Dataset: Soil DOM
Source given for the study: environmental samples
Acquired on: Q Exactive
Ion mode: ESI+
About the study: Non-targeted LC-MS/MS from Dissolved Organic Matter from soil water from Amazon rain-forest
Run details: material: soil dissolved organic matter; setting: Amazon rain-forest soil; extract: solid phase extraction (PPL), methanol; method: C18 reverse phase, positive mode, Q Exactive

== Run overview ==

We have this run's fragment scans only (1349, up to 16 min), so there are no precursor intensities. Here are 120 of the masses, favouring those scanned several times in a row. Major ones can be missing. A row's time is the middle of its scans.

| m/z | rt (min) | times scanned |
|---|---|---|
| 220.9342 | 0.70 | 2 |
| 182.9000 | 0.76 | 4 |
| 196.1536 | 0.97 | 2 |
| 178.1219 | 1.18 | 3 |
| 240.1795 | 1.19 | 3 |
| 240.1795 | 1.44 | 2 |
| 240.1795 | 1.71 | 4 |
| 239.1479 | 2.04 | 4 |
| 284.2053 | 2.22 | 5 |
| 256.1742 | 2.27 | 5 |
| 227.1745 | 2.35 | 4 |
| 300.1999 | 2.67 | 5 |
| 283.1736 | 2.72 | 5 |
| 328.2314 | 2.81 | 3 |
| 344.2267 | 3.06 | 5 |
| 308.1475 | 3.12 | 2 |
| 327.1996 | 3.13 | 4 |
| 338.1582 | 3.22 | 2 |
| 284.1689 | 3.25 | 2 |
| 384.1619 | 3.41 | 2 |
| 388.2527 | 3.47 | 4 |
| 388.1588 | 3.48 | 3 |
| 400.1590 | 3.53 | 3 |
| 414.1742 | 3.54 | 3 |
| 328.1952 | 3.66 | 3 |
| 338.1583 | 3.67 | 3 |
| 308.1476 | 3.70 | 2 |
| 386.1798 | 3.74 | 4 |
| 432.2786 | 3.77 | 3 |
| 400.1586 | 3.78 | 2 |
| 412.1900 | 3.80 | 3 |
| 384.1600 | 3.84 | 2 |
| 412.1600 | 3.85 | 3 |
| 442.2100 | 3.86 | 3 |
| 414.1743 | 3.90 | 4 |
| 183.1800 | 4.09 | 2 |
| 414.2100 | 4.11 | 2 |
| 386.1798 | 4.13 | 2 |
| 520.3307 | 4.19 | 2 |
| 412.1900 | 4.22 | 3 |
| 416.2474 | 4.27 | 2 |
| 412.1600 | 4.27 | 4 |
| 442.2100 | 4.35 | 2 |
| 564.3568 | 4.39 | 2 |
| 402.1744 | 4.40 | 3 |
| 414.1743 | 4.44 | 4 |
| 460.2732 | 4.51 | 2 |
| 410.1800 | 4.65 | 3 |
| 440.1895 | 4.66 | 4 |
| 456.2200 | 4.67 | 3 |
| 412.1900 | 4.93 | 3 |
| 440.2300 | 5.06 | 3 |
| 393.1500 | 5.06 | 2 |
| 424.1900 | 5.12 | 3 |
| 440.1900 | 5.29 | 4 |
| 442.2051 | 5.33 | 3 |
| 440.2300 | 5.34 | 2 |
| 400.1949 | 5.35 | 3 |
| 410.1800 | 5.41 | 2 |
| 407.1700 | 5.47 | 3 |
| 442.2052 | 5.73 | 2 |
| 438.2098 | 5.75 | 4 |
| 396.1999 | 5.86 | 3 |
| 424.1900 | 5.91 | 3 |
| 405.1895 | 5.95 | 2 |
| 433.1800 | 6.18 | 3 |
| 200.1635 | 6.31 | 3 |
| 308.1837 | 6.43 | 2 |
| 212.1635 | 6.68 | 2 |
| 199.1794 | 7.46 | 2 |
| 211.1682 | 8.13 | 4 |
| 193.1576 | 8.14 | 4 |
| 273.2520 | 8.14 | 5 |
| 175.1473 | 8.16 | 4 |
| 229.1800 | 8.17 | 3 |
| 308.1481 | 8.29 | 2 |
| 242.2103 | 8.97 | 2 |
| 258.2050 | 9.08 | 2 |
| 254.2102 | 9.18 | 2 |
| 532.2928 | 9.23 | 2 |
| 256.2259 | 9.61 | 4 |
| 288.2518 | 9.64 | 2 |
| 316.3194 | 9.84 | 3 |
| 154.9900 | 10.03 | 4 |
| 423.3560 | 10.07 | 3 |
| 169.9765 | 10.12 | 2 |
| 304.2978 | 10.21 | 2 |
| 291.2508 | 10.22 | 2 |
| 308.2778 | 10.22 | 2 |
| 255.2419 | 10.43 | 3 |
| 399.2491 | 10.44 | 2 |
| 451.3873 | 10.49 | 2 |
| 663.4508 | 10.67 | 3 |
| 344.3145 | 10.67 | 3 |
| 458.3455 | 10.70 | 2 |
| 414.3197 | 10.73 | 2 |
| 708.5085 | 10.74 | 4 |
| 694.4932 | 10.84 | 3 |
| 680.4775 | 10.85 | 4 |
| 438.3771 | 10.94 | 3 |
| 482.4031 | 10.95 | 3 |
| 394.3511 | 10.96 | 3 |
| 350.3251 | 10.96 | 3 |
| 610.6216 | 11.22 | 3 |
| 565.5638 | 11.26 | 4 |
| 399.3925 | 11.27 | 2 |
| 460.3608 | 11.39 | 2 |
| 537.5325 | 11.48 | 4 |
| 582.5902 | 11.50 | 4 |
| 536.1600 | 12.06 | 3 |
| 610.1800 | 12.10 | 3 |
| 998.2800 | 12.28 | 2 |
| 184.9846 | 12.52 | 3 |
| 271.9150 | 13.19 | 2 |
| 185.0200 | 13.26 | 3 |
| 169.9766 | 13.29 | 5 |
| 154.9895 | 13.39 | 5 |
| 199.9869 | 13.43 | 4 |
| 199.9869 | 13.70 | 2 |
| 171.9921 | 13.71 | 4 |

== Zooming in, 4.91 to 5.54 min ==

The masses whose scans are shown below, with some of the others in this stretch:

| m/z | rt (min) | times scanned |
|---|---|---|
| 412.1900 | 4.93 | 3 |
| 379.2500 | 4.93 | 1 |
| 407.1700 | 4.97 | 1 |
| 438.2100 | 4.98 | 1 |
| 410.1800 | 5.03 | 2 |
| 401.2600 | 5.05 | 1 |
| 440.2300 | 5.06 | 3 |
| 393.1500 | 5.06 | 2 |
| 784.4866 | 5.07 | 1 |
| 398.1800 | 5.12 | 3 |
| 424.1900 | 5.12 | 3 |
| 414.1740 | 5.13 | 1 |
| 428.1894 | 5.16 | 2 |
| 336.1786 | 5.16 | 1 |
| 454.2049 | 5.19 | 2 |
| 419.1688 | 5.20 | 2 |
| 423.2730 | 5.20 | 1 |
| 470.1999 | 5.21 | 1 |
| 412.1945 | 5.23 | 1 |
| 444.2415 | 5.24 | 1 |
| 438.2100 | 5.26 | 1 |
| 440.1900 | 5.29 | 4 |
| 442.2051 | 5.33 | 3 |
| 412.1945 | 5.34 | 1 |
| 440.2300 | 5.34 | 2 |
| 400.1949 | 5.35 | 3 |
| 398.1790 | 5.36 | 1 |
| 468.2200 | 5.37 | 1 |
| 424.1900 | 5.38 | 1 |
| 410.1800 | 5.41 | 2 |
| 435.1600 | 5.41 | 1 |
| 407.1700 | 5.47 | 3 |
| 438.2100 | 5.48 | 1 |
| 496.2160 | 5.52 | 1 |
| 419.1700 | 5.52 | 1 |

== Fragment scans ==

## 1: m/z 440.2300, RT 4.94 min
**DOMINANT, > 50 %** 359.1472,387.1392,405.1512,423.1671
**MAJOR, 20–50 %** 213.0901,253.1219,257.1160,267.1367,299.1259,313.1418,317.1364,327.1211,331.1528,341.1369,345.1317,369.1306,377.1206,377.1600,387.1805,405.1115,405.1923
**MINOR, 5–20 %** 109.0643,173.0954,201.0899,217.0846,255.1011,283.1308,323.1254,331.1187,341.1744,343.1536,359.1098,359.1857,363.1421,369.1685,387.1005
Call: Precursor loses H2O + NH3 to 405.1923. Fragments with one fitting formula: 109.0643 C7H9O+.

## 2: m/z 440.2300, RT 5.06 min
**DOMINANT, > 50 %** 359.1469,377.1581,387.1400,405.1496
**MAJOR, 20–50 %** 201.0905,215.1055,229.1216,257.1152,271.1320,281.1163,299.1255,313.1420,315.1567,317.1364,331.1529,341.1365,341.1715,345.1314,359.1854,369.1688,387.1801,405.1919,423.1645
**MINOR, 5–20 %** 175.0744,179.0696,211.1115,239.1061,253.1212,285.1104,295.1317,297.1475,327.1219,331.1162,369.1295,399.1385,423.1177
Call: Precursor loses H2O + NH3 to 405.1919.

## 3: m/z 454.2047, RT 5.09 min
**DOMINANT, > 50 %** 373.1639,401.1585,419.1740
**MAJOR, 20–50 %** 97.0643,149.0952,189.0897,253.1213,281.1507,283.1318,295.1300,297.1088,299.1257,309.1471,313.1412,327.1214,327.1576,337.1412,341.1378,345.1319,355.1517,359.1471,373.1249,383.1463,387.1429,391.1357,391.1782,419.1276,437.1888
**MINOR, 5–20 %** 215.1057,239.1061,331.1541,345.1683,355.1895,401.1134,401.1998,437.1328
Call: C22H32NO9+; most likely C22H28O9 as [M+NH4]+. No structure assigned. Likely class: Prenol lipids.
Annotated peaks: 401.1585 C22H25O7+ loss of 2 H2O + NH3 | 391.1357 C20H23O8+ | 387.1429 C21H23O7+ | 383.1463 C22H23O6+ | 373.1639 C21H25O6+ | 373.1249 C20H21O7+ | 359.1471 C20H23O6+ | 355.1517 C21H23O5+ | 345.1683 C20H25O5+ | 345.1319 C19H21O6+ | 341.1378 C20H21O5+ | 337.1412 C21H21O4+ | 331.1541 C19H23O5+ | 327.1576 C20H23O4+ | 327.1214 C19H19O5+ | 313.1412 C19H21O4+ | 309.1471 C20H21O3+ | 239.1061 C16H15O2+ | 215.1057 C14H15O2+ | 189.0897 C12H13O2+ | 149.0952 C10H13O+ | 97.0643 C6H9O+

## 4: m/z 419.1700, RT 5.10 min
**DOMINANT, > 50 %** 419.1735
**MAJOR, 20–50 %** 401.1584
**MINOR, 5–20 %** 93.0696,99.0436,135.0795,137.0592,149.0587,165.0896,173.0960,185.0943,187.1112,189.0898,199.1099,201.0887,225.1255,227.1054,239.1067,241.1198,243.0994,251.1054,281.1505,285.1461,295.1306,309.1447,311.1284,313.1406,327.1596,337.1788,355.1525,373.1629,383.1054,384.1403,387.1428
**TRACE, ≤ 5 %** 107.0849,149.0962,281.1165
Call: Ranked ion formulas (unconfirmed): C23H23N4O4+, score 0.71. Top candidate: [M+H]+ of C23H22N4O4. Under C23H23N4O4+: peaks explained: 401.1584 C23H21N4O3+, 387.1428 C22H19N4O3+, 373.1629 C22H21N4O2+, 355.1525 C22H19N4O+, 327.1596 C21H19N4+, 311.1284 C20H15N4+, 295.1306 C19H19O3+, 281.1165 C18H17O3+, 251.1054 C17H15O2+, 239.1067 C16H15O2+, 227.1054 C15H15O2+, 225.1255 C16H17O+, 189.0898 C12H13O2+, 187.1112 C13H15O+, 173.0960 C12H13O+, 165.0896 C10H13O2+, 149.0962 C10H13O+, 149.0587 C9H9O2+, 137.0592 C8H9O2+, 135.0795 C9H11O+, 107.0849 C8H11+, 99.0436 C5H7O2+, 93.0696 C7H9+. Precursor loses H2O to 401.1584, CH4O to 387.1428.

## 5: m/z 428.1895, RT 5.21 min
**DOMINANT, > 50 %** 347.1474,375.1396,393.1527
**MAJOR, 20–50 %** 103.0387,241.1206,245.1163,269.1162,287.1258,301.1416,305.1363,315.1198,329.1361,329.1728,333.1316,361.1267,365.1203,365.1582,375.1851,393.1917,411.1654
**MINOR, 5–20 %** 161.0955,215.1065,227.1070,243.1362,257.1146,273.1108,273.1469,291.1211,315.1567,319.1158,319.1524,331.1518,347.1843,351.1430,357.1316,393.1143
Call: C20H30NO9+; most likely C20H26O9 as [M+NH4]+. No structure assigned.
Annotated peaks: 393.1527 C20H25O8+ loss of H2O + NH3 | 365.1582 C19H25O7+ loss of CH5NO2 | 365.1203 C18H21O8+ | 361.1267 C19H21O7+ | 357.1316 C20H21O6+ | 351.1430 C18H23O7+ loss of C2H7NO2 | 347.1474 C19H23O6+ | 333.1316 C18H21O6+ | 331.1518 C19H23O5+ | 329.1361 C19H21O5+ | 319.1524 C18H23O5+ | 319.1158 C17H19O6+ | 315.1567 C19H23O4+ | 305.1363 C17H21O5+ | 301.1416 C18H21O4+ | 291.1211 C16H19O5+ | 287.1258 C17H19O4+ | 273.1469 C17H21O3+ | 269.1162 C17H17O3+ | 245.1163 C15H17O3+ | 243.1362 C16H19O2+ | 215.1065 C14H15O2+ | 161.0955 C11H13O+ | 103.0387 C4H7O3+

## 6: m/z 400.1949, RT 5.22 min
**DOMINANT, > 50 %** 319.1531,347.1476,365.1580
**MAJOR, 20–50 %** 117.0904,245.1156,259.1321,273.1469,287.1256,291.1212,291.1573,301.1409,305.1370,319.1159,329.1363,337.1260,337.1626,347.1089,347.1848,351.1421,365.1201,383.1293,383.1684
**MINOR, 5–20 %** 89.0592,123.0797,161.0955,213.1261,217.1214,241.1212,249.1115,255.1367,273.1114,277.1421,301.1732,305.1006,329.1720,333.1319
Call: C19H30NO8+; most likely C19H26O8 as [M+NH4]+. No structure assigned.
Annotated peaks: 383.1684 C19H27O8+ loss of NH3 | 365.1580 C19H25O7+ loss of H2O + NH3 | 351.1421 C18H23O7+ | 347.1476 C19H23O6+ loss of 2 H2O + NH3 | 337.1626 C18H25O6+ loss of CH5NO2 | 337.1260 C17H21O7+ | 333.1319 C18H21O6+ | 329.1363 C19H21O5+ | 319.1531 C18H23O5+ | 319.1159 C17H19O6+ | 305.1370 C17H21O5+ | 305.1006 C16H17O6+ | 301.1409 C18H21O4+ | 291.1573 C17H23O4+ | 291.1212 C16H19O5+ | 287.1256 C17H19O4+ | 277.1421 C16H21O4+ | 273.1469 C17H21O3+ | 273.1114 C16H17O4+ | 259.1321 C16H19O3+ | 255.1367 C17H19O2+ | 249.1115 C14H17O4+ | 241.1212 C16H17O2+ | 217.1214 C14H17O2+ | 213.1261 C15H17O+ | 161.0955 C11H13O+ | 123.0797 C8H11O+ | 117.0904 C6H13O2+ | 89.0592 C4H9O2+

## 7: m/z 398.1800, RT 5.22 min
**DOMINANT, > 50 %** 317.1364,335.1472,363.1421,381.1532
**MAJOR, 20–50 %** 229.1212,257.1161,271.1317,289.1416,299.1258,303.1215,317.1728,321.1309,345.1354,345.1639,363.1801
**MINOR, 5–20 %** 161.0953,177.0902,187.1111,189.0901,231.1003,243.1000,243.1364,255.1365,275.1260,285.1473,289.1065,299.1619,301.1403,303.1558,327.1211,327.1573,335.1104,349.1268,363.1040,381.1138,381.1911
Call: C19H28NO8+; most likely C19H24O8 as [M+NH4]+. No structure assigned.
Annotated peaks: 381.1532 C19H25O8+ loss of NH3 | 363.1421 C19H23O7+ loss of H2O + NH3 | 349.1268 C18H21O7+ | 335.1472 C18H23O6+ loss of CH5NO2 | 335.1104 C17H19O7+ | 327.1211 C19H19O5+ | 321.1309 C17H21O6+ loss of C2H7NO2 | 317.1364 C18H21O5+ | 303.1215 C17H19O5+ | 299.1258 C18H19O4+ | 289.1416 C17H21O4+ | 289.1065 C16H17O5+ | 285.1473 C18H21O3+ | 275.1260 C16H19O4+ | 271.1317 C17H19O3+ | 257.1161 C16H17O3+ | 255.1365 C17H19O2+ | 243.1364 C16H19O2+ | 231.1003 C14H15O3+ | 229.1212 C15H17O2+ | 189.0901 C12H13O2+ | 187.1111 C13H15O+ | 177.0902 C11H13O2+ | 161.0953 C11H13O+

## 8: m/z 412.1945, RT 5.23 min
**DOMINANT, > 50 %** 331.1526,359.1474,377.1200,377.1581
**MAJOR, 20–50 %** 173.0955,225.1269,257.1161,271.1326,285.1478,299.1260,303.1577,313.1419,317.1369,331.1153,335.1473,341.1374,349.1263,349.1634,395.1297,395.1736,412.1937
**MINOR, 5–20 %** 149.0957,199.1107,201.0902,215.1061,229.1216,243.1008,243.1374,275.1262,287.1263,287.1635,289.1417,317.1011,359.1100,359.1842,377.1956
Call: C20H30NO8+; most likely C20H26O8 as [M+NH4]+. No structure assigned.
Annotated peaks: 412.1937 precursor | 377.1581 C20H25O7+ loss of H2O + NH3 | 359.1474 C20H23O6+ loss of 2 H2O + NH3 | 349.1634 C19H25O6+ loss of CH5NO2 | 349.1263 C18H21O7+ | 341.1374 C20H21O5+ | 335.1473 C18H23O6+ loss of C2H7NO2 | 331.1526 C19H23O5+ | 331.1153 C18H19O6+ | 317.1369 C18H21O5+ | 317.1011 C17H17O6+ | 313.1419 C19H21O4+ | 303.1577 C18H23O4+ | 299.1260 C18H19O4+ | 289.1417 C17H21O4+ | 287.1635 C18H23O3+ | 287.1263 C17H19O4+ | 285.1478 C18H21O3+ | 275.1262 C16H19O4+ | 271.1326 C17H19O3+ | 243.1374 C16H19O2+ | 229.1216 C15H17O2+ | 225.1269 C16H17O+ | 215.1061 C14H15O2+ | 201.0902 C13H13O2+ | 199.1107 C14H15O+ | 173.0955 C12H13O+ | 149.0957 C10H13O+

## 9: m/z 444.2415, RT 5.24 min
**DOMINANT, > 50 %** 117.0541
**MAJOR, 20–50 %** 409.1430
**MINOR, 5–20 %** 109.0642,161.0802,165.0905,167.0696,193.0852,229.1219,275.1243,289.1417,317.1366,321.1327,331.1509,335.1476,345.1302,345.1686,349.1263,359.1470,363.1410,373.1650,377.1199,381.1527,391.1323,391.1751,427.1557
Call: [M+NH4]+ of C18H34O11; a weak lead is COC(=O)COCCOCCOCCOCCOCCOCCOCC(=O)OC or something close to it. Likely class: Carboxylic acids and derivatives.
Annotated peaks: 229.1219 C15H17O2+ | 193.0852 C11H13O3+ | 167.0696 C9H11O3+ | 165.0905 C10H13O2+ | 161.0802 C7H13O4+ | 117.0541 C5H9O3+ | 109.0642 C7H9O+
Ranked candidates for C18H34O11 [M+NH4]+: COC(=O)COCCOCCOCCOCCOCCOCCOCC(=O)OC 0.33 | O=C(O)CCOCCOCCOCCOCCOCCOCCOCCC(=O)O 0.04 | none of these 0.63

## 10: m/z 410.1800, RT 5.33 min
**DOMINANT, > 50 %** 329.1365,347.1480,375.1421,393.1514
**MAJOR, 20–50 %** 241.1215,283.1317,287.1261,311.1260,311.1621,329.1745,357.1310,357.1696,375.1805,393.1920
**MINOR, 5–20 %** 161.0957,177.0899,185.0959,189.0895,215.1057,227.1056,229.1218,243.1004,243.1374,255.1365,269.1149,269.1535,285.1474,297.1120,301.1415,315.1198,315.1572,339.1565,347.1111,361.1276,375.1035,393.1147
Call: C20H28NO8+; most likely C20H24O8 as [M+NH4]+. No structure assigned.
Annotated peaks: 393.1514 C20H25O8+ loss of NH3 | 375.1421 C20H23O7+ loss of H2O + NH3 | 361.1276 C19H21O7+ | 357.1310 C20H21O6+ loss of 2 H2O + NH3 | 347.1480 C19H23O6+ loss of CH5NO2 | 347.1111 C18H19O7+ | 329.1365 C19H21O5+ | 315.1572 C19H23O4+ loss of CH5NO4 | 311.1260 C19H19O4+ | 301.1415 C18H21O4+ | 297.1120 C18H17O4+ | 287.1261 C17H19O4+ | 285.1474 C18H21O3+ | 283.1317 C18H19O3+ | 269.1535 C18H21O2+ | 269.1149 C17H17O3+ | 255.1365 C17H19O2+ | 243.1374 C16H19O2+ | 243.1004 C15H15O3+ | 241.1215 C16H17O2+ | 229.1218 C15H17O2+ | 227.1056 C15H15O2+ | 215.1057 C14H15O2+ | 189.0895 C12H13O2+ | 185.0959 C13H13O+ | 177.0899 C11H13O2+ | 161.0957 C11H13O+

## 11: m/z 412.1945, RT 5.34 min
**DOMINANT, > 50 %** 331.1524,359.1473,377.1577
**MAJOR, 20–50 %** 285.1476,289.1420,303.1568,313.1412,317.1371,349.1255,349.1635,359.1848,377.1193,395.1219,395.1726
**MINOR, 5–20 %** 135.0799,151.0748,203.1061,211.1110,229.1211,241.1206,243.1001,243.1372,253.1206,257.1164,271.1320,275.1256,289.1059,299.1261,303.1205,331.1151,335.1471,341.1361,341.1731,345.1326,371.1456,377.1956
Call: C20H30NO8+; most likely C20H26O8 as [M+NH4]+. No structure assigned.
Annotated peaks: 377.1577 C20H25O7+ loss of H2O + NH3 | 359.1473 C20H23O6+ loss of 2 H2O + NH3 | 349.1635 C19H25O6+ loss of CH5NO2 | 349.1255 C18H21O7+ | 345.1326 C19H21O6+ | 341.1361 C20H21O5+ | 335.1471 C18H23O6+ loss of C2H7NO2 | 331.1524 C19H23O5+ | 331.1151 C18H19O6+ | 317.1371 C18H21O5+ | 313.1412 C19H21O4+ | 303.1568 C18H23O4+ | 303.1205 C17H19O5+ | 299.1261 C18H19O4+ | 289.1420 C17H21O4+ | 285.1476 C18H21O3+ | 275.1256 C16H19O4+ | 271.1320 C17H19O3+ | 253.1206 C17H17O2+ | 243.1372 C16H19O2+ | 229.1211 C15H17O2+ | 211.1110 C15H15O+ | 203.1061 C13H15O2+ | 151.0748 C9H11O2+ | 135.0799 C9H11O+

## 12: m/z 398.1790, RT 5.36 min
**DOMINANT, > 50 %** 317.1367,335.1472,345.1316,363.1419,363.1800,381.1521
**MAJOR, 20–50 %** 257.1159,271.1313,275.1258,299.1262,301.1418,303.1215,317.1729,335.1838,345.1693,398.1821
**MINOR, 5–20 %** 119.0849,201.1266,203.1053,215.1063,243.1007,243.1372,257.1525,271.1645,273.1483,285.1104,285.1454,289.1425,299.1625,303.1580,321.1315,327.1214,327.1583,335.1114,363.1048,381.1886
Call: C19H28NO8+; most likely C19H24O8 as [M+NH4]+. No structure assigned.
Annotated peaks: 398.1821 precursor | 381.1521 C19H25O8+ loss of NH3 | 363.1419 C19H23O7+ loss of H2O + NH3 | 345.1316 C19H21O6+ loss of 2 H2O + NH3 | 335.1472 C18H23O6+ loss of CH5NO2 | 335.1114 C17H19O7+ | 327.1214 C19H19O5+ | 321.1315 C17H21O6+ loss of C2H7NO2 | 317.1367 C18H21O5+ | 303.1580 C18H23O4+ loss of CH5NO4 | 303.1215 C17H19O5+ | 301.1418 C18H21O4+ | 299.1262 C18H19O4+ | 289.1425 C17H21O4+ | 285.1104 C17H17O4+ | 275.1258 C16H19O4+ | 273.1483 C17H21O3+ | 271.1313 C17H19O3+ | 257.1525 C17H21O2+ | 257.1159 C16H17O3+ | 243.1372 C16H19O2+ | 215.1063 C14H15O2+ | 203.1053 C13H15O2+ | 201.1266 C14H17O+ | 119.0849 C9H11+

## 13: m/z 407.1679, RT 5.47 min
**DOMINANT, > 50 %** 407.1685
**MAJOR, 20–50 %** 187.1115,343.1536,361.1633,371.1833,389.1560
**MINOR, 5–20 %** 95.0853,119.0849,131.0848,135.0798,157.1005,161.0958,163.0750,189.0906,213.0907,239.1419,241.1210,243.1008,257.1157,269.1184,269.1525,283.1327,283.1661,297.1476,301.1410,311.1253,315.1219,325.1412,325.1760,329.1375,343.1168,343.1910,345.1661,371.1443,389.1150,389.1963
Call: The ion is C21H27O8+.
Annotated peaks: 407.1685 precursor | 389.1560 C21H25O7+ loss of H2O | 361.1633 C20H25O6+ loss of CH2O2 | 343.1536 C20H23O5+ loss of CH2O2 + H2O | 343.1168 C19H19O6+ | 329.1375 C19H21O5+ loss of C2H6O3 | 325.1412 C20H21O4+ | 315.1219 C18H19O5+ loss of C3H8O3 | 311.1253 C19H19O4+ | 301.1410 C18H21O4+ | 297.1476 C19H21O3+ | 283.1327 C18H19O3+ | 269.1525 C18H21O2+ | 257.1157 C16H17O3+ | 243.1008 C15H15O3+ | 241.1210 C16H17O2+ | 239.1419 C17H19O+ | 213.0907 C14H13O2+ | 189.0906 C12H13O2+ | 187.1115 C13H15O+ | 163.0750 C10H11O2+ | 161.0958 C11H13O+ | 157.1005 C12H13+ | 135.0798 C9H11O+ | 131.0848 C10H11+ | 119.0849 C9H11+ | 95.0853 C7H11+

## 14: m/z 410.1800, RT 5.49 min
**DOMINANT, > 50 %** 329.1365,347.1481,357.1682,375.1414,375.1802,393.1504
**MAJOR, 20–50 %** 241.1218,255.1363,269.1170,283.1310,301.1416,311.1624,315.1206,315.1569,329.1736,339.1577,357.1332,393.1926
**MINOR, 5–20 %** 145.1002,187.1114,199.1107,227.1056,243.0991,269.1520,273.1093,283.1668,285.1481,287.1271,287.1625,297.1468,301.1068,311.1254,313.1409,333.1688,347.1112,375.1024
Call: C20H28NO8+; most likely C20H24O8 as [M+NH4]+. No structure assigned.
Annotated peaks: 375.1414 C20H23O7+ loss of H2O + NH3 | 357.1332 C20H21O6+ loss of 2 H2O + NH3 | 347.1481 C19H23O6+ loss of CH5NO2 | 347.1112 C18H19O7+ | 333.1688 C19H25O5+ loss of CH3NO3 | 329.1365 C19H21O5+ | 315.1569 C19H23O4+ loss of CH5NO4 | 315.1206 C18H19O5+ | 313.1409 C19H21O4+ | 311.1254 C19H19O4+ | 301.1416 C18H21O4+ | 301.1068 C17H17O5+ | 297.1468 C19H21O3+ | 287.1625 C18H23O3+ | 287.1271 C17H19O4+ | 285.1481 C18H21O3+ | 283.1668 C19H23O2+ | 283.1310 C18H19O3+ | 269.1520 C18H21O2+ | 269.1170 C17H17O3+ | 255.1363 C17H19O2+ | 241.1218 C16H17O2+ | 227.1056 C15H15O2+ | 199.1107 C14H15O+ | 187.1114 C13H15O+ | 145.1002 C11H13+

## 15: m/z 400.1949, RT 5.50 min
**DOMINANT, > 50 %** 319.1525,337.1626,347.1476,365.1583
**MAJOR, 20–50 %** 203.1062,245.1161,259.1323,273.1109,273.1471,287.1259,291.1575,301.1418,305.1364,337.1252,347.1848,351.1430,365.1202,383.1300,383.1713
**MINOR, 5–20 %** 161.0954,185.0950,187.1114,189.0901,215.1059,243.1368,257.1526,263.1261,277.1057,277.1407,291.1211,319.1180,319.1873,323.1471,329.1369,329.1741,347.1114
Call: C19H30NO8+; most likely C19H26O8 as [M+NH4]+. No structure assigned.
Annotated peaks: 365.1583 C19H25O7+ loss of H2O + NH3 | 351.1430 C18H23O7+ | 347.1476 C19H23O6+ loss of 2 H2O + NH3 | 337.1626 C18H25O6+ loss of CH5NO2 | 337.1252 C17H21O7+ | 329.1369 C19H21O5+ | 323.1471 C17H23O6+ loss of C2H7NO2 | 319.1525 C18H23O5+ | 305.1364 C17H21O5+ | 301.1418 C18H21O4+ | 291.1575 C17H23O4+ | 291.1211 C16H19O5+ | 287.1259 C17H19O4+ | 273.1471 C17H21O3+ | 273.1109 C16H17O4+ | 263.1261 C15H19O4+ | 259.1323 C16H19O3+ | 257.1526 C17H21O2+ | 243.1368 C16H19O2+ | 215.1059 C14H15O2+ | 203.1062 C13H15O2+ | 189.0901 C12H13O2+ | 187.1114 C13H15O+ | 185.0950 C13H13O+ | 161.0954 C11H13O+

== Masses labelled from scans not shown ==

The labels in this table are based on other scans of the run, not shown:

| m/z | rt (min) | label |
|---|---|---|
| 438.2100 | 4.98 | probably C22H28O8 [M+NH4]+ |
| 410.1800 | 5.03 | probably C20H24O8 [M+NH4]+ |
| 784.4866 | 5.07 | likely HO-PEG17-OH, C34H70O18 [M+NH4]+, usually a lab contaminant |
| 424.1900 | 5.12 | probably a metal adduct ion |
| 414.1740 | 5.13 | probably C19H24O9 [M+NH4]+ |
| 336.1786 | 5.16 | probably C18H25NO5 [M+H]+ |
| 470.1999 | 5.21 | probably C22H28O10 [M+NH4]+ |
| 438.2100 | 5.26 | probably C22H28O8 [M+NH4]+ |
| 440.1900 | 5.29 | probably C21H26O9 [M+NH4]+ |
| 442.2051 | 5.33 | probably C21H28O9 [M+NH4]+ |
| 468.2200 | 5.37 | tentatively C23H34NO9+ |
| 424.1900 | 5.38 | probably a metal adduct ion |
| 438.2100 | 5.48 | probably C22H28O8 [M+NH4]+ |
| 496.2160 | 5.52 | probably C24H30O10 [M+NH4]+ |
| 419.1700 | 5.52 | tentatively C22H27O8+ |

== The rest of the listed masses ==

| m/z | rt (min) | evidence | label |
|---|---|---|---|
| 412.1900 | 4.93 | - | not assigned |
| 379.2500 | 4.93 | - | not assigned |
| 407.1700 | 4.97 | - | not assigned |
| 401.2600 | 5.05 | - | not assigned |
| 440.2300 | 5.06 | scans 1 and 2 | not assigned |
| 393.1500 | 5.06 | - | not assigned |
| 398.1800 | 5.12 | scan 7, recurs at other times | probably C19H24O8 [M+NH4]+ (perhaps background, or a peak's tail) |
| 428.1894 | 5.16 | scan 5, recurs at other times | probably C20H26O9 [M+NH4]+ (perhaps background, or a peak's tail) |
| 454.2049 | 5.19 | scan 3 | probably C22H28O9 [M+NH4]+ |
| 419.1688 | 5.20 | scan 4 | not assigned |
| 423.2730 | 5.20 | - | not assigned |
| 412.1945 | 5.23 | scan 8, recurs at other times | probably C20H26O8 [M+NH4]+ (perhaps background, or a peak's tail) |
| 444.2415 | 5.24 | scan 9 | tentatively COC(=O)COCCOCCOCCOCCOCCOCCOCC(=O)OC or an isomer, C18H34O11 [M+NH4]+, usually a lab contaminant |
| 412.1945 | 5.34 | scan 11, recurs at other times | probably C20H26O8 [M+NH4]+ (perhaps background, or a peak's tail) |
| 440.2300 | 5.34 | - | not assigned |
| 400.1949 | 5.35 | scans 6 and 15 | probably C19H26O8 [M+NH4]+ |
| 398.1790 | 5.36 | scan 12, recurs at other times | probably C19H24O8 [M+NH4]+ (perhaps background, or a peak's tail) |
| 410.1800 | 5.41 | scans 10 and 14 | probably C20H24O8 [M+NH4]+ |
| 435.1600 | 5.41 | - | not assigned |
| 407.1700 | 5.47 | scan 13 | C21H27O8+ |